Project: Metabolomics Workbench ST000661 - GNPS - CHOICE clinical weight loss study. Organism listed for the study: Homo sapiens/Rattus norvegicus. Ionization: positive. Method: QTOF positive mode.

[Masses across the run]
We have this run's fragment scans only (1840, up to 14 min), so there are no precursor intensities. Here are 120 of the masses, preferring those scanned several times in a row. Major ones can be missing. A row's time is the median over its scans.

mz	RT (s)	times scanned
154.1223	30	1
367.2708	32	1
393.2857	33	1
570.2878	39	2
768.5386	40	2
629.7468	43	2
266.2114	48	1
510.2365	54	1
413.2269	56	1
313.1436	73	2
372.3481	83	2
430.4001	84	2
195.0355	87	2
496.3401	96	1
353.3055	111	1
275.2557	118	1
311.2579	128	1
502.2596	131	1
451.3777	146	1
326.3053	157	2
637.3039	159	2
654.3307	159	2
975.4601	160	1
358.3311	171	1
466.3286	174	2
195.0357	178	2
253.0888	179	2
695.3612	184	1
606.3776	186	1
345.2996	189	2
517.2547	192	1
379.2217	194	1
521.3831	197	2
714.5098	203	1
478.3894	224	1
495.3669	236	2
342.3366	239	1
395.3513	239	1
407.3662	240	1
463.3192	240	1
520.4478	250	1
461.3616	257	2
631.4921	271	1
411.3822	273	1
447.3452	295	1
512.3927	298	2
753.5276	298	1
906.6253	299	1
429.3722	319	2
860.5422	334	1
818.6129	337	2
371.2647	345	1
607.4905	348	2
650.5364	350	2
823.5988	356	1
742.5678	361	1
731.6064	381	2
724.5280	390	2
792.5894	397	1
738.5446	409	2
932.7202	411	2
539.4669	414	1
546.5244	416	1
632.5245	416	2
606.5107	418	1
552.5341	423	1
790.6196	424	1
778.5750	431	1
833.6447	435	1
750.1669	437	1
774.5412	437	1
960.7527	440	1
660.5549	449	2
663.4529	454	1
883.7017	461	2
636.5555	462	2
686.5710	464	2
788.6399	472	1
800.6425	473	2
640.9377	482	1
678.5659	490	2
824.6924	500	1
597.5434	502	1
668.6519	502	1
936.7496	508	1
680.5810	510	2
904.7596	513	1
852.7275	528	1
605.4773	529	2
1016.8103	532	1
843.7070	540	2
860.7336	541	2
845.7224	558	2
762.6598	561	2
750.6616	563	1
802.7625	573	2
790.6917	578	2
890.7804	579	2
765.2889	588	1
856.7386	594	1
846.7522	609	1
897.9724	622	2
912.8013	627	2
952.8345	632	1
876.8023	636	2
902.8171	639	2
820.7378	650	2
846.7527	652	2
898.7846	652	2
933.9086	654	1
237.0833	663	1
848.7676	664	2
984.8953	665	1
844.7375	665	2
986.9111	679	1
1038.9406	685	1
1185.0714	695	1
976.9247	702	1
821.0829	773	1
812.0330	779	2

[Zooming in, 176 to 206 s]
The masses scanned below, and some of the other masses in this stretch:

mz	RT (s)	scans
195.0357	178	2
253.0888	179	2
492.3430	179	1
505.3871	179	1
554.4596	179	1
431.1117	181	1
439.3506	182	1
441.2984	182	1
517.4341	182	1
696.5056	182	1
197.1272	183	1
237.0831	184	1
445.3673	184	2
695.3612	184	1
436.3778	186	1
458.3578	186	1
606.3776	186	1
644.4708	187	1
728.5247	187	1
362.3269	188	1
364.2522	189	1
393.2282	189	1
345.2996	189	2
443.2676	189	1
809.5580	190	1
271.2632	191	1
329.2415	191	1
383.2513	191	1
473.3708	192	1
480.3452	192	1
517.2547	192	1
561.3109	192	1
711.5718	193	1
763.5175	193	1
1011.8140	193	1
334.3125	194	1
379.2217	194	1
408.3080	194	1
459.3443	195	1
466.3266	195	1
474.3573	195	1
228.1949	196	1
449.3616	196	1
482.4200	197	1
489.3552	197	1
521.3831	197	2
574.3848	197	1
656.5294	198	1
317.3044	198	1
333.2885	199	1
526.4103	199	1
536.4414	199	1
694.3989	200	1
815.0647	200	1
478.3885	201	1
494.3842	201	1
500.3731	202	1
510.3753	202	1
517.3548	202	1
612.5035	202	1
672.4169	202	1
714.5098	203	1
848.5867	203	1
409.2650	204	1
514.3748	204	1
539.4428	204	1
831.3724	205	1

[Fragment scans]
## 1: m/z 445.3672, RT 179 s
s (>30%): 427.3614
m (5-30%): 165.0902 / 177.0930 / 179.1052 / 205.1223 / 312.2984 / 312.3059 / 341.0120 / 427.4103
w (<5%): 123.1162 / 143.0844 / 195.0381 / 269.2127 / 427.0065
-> Tentative composition C29H49O3+. This scan alone may not settle the call.

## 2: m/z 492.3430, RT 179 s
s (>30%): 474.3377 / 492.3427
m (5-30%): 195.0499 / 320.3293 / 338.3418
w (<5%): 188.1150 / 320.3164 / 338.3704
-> Tentative composition C25H51NO6P+. This scan alone may not settle the call.

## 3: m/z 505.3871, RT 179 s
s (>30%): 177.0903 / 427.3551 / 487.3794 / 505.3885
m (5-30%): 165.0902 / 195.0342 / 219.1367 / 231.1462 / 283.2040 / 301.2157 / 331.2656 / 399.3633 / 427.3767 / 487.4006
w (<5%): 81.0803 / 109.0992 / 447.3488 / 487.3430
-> Losses from the precursor: H2O to 487.3794. Tentative composition C31H53O5+. This scan alone may not settle the call.

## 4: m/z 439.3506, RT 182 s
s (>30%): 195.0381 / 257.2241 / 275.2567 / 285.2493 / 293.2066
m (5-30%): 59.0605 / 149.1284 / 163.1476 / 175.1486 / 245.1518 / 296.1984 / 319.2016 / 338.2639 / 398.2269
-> Fragments with one fitting formula: 163.1476 C12H19+, 149.1284 C6H17N2O2+, 59.0605 C2H7N2+. Formula: undetermined. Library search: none.

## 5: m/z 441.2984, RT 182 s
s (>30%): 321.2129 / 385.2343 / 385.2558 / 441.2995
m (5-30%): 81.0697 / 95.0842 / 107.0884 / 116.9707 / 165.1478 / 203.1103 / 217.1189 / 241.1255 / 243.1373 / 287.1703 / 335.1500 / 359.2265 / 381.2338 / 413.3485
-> [M+Na]+ of C26H42O4; a weak lead is Maxacalcitol, C=C1C(=CC=C2CCCC3(C)C2CCC3C(C)OCCC(C)(C)O)CC(O)CC1O or something close to it. Estimated probability 0.56.
Possible structures for C26H42O4 [M+Na]+ (probability):
Maxacalcitol, C=C1C(=CC=C2CCCC3(C)C2CCC3C(C)OCCC(C)(C)O)CC(O)CC1O (0.45)
none of these (0.55)

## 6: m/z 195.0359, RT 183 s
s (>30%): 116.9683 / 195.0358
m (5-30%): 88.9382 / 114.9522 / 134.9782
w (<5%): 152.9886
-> Likely inorganic or metal-containing ion. Estimated probability 0.80.

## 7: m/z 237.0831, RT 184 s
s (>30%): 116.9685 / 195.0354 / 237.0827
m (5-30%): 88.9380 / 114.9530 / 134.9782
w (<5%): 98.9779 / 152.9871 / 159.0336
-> Likely inorganic or metal-containing ion. Estimated probability 0.93.

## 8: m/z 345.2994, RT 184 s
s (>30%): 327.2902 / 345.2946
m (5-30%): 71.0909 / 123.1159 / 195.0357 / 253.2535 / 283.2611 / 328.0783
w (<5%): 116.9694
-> Losses from the precursor: H2O to 327.2902. Tentative formulas, best first: C20H41O4+, score 0.92. If right, neutral C20H40O4, [M+H]+. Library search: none.

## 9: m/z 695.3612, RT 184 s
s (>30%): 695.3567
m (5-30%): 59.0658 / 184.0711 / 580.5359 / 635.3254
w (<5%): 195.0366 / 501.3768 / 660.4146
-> Tentative composition C35H57N2O8P2+. This ion alone may not settle the call.

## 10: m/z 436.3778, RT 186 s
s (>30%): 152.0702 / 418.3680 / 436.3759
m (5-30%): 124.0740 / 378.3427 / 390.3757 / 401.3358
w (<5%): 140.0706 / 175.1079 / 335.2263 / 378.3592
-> Composition C27H50NO3+; not identified further. Estimated probability 0.99.

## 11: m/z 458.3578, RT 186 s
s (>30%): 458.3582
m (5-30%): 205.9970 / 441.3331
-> Composition C27H49NNaO3+; not identified further. This ion alone may not settle the call. Estimated probability 0.91.

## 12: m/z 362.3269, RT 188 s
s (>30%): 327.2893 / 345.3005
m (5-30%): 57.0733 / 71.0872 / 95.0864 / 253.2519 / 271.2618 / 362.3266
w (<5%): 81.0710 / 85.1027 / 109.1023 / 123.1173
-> Losses from the precursor: NH3 to 345.3005, H2O + NH3 to 327.2893. Likely the lipid MG 17:0 (C20H40O4, [M+NH4]+). Estimated probability 0.83.

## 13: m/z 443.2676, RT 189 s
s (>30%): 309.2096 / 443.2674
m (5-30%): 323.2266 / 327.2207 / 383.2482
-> Losses from the precursor: C2H4O2 to 383.2482. Tentative formulas, best first: C20H45O6P2+, score 0.12. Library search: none.

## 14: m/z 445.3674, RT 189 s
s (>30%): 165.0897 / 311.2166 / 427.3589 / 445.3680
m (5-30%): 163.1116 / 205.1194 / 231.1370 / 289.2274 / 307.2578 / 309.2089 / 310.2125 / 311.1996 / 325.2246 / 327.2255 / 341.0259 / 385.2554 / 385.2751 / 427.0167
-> Losses from the precursor: H2O to 427.3589. Tentative composition C29H49O3+.

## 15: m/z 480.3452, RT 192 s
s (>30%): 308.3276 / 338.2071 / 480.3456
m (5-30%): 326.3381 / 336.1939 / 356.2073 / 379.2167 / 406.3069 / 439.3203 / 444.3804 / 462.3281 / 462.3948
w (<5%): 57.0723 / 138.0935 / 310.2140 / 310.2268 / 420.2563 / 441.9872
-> Composition C24H51NO6P+; not identified further. This scan alone may not settle the call.

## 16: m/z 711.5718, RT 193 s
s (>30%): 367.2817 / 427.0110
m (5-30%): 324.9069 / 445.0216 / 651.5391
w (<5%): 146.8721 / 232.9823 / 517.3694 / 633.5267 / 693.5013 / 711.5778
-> Tentative composition C40H80NaO8+.

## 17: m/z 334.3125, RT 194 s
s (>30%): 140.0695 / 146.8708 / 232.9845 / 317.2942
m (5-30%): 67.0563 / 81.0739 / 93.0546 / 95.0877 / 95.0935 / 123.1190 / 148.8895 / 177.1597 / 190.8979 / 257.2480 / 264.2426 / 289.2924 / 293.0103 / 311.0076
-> Losses from the precursor: CH3NO to 289.2924. Fragments with one fitting formula: 93.0546 C3H9O3+. Formula: undetermined. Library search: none.

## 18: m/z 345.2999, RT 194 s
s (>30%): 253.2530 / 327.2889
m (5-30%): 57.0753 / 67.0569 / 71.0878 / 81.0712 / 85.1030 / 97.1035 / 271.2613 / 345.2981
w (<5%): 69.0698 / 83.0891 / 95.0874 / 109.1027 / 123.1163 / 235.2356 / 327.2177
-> Elutes with scan 12, and together they fit one molecule, C20H40O4, as [M+NH4]+ there and [M+H]+ here. Losses from the precursor: H2O to 327.2889. Tentatively the lipid MG 17:0 (C20H40O4, [M+H]+). This scan alone may not settle the call. Estimated probability 0.60.

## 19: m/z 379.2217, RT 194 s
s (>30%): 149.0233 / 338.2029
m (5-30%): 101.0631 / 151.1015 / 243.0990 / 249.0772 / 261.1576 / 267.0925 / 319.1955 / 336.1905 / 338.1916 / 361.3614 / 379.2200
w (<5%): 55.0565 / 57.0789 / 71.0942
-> Tentative composition C20H31N2O5+. Estimated probability 0.64.

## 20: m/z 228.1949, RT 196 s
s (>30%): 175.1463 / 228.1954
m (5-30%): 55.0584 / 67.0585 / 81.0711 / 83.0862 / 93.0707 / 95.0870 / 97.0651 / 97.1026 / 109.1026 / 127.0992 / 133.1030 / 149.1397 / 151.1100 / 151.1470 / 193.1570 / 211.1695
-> Losses from the precursor: NH3 to 211.1695. Composition C13H26NO2+; not identified further. This scan alone may not settle the call.

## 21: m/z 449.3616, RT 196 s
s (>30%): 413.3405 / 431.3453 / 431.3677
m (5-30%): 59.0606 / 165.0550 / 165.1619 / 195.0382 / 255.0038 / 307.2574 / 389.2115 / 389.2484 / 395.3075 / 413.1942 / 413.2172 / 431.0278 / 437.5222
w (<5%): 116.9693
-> Losses from the precursor: 2 H2O to 413.3405. Fragments with one fitting formula: 59.0606 C2H7N2+. Formula: undetermined. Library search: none.

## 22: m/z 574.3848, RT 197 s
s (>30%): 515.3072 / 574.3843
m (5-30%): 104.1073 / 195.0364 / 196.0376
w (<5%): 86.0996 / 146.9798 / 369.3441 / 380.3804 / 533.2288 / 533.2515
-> Composition C28H58NNaO7P+; not identified further.

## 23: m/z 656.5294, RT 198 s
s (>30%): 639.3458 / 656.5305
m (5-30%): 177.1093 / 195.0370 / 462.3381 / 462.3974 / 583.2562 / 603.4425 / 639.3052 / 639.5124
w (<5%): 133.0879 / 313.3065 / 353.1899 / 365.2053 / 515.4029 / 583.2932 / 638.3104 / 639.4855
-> Tentative composition C34H74NO10+. This scan alone may not settle the call.

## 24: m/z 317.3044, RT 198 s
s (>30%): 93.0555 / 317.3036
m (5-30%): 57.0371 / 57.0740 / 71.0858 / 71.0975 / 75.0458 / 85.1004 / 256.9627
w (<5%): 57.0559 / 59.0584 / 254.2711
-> Composition C19H41O3+; not identified further. This scan alone may not settle the call.

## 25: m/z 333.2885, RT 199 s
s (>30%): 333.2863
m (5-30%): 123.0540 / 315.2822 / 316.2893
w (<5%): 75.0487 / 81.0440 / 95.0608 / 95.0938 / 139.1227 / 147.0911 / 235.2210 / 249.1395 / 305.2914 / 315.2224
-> Fragments with one fitting formula: 139.1227 C8H15N2+, 95.0608 C5H7N2+, 81.0440 C4H5N2+. Formula: undetermined. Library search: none.

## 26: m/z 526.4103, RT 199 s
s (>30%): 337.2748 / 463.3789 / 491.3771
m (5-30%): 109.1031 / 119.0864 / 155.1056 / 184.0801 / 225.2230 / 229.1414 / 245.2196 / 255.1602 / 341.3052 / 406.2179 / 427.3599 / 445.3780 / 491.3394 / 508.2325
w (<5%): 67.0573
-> Tentative composition C30H56NO6+. Estimated probability 0.55.

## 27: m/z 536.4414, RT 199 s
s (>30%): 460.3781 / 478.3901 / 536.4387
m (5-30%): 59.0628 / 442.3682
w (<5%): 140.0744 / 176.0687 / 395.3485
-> Tentative formulas, best first: C31H58N3O4+, score 0.27. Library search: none.

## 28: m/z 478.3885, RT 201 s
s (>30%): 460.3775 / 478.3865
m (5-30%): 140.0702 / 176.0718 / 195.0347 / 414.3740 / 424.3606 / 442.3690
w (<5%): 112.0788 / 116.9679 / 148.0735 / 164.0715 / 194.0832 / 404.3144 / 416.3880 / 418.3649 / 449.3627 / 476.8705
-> Losses from the precursor: H2O to 460.3775, 2 H2O to 442.3690, CH2O2 + H2O to 414.3740. Tentative formulas, best first: C29H52NO4+, score 0.97. If right, neutral C29H51NO4, [M+H]+. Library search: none.

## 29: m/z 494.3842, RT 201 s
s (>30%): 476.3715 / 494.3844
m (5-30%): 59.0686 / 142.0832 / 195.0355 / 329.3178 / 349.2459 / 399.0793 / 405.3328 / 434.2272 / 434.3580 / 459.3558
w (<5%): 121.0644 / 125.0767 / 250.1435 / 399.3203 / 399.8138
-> Tentative composition C29H52NO5+. Estimated probability 0.76.
Possible structures for C29H48O5 [M+NH4]+ (probability):
CC12CCC(O)CC1CCC1C3CC4OC5(CC(C)(C)C(C)(C)O5)C(C)(O)C4C3(C)CC(O)C12 (0.18)
CCC1(O)C2C(CC3C4CCC5CC(O)CCC5(C)C4C(O)CC32C)OC12CC(C)C(C)(C)O2 (0.11)
CCC1(CC)CCC2(OC3CC4C5CCC6CC(O)CCC6(C)C5C(O)CC4(C)C3C2(C)O)O1 (0.05)
none of these (0.66)

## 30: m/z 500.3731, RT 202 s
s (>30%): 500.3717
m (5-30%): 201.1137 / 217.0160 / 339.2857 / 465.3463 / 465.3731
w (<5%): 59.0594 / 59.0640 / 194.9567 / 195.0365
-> Composition C29H51NNaO4+; not identified further. This ion alone may not settle the call.

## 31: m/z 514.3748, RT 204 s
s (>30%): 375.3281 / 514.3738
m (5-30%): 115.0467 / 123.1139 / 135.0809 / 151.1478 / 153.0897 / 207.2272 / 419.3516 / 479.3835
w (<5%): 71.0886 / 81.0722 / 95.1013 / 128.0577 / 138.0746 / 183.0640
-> Fragments with one fitting formula: 151.1478 C11H19+, 135.0809 C9H11O+. Formula: undetermined. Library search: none.

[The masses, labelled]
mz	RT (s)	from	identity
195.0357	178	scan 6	probably an inorganic or metal-containing ion
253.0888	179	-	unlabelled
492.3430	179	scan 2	tentatively C25H51NO6P+
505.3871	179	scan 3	tentatively C31H53O5+
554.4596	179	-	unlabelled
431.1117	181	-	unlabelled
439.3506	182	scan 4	unlabelled
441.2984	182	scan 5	tentatively Maxacalcitol or an isomer, C26H42O4 [M+Na]+
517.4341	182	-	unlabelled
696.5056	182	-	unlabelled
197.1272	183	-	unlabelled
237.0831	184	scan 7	probably an inorganic or metal-containing ion
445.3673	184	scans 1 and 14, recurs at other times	tentatively C29H49O3+ (perhaps background, or a peak's tail)
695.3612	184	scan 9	tentatively C35H57N2O8P2+
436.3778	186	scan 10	C27H50NO3+
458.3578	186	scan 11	probably C27H49NNaO3+
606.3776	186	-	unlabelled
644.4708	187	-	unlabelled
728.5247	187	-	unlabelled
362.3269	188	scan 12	likely MG 17:0, C20H40O4 [M+NH4]+
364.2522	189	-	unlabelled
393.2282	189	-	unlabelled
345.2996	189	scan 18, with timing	probably [M+H]+ of the molecule that gives 362.3269 (likely MG 17:0)
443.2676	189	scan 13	unlabelled
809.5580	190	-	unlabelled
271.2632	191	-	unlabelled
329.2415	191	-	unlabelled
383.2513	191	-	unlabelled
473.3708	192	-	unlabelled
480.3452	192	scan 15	probably C24H51NO6P+
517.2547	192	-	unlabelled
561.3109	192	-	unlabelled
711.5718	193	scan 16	tentatively C40H80NaO8+
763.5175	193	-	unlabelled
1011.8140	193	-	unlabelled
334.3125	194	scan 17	unlabelled
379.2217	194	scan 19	tentatively C20H31N2O5+
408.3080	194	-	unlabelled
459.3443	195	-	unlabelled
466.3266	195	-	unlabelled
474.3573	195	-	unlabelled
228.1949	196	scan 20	probably C13H26NO2+
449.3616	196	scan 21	unlabelled
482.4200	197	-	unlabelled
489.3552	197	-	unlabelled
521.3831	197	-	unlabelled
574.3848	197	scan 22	probably C28H58NNaO7P+
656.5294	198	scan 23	tentatively C34H74NO10+
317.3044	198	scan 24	probably C19H41O3+
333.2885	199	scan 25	unlabelled
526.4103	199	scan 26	tentatively C30H56NO6+
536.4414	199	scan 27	unlabelled
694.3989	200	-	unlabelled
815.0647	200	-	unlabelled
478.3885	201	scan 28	unlabelled
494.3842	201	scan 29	tentatively C29H52NO5+
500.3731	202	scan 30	probably C29H51NNaO4+
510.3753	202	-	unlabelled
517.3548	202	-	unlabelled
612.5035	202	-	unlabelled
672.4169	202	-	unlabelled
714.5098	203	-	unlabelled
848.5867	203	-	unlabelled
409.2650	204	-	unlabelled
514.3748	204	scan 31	unlabelled
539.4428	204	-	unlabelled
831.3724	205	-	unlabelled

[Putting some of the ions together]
- At 188 s, 2 masses probably come from one molecule, likely MG 17:0 (C20H40O4): 362.3269 [M+NH4]+ and 345.2996 [M+H]+.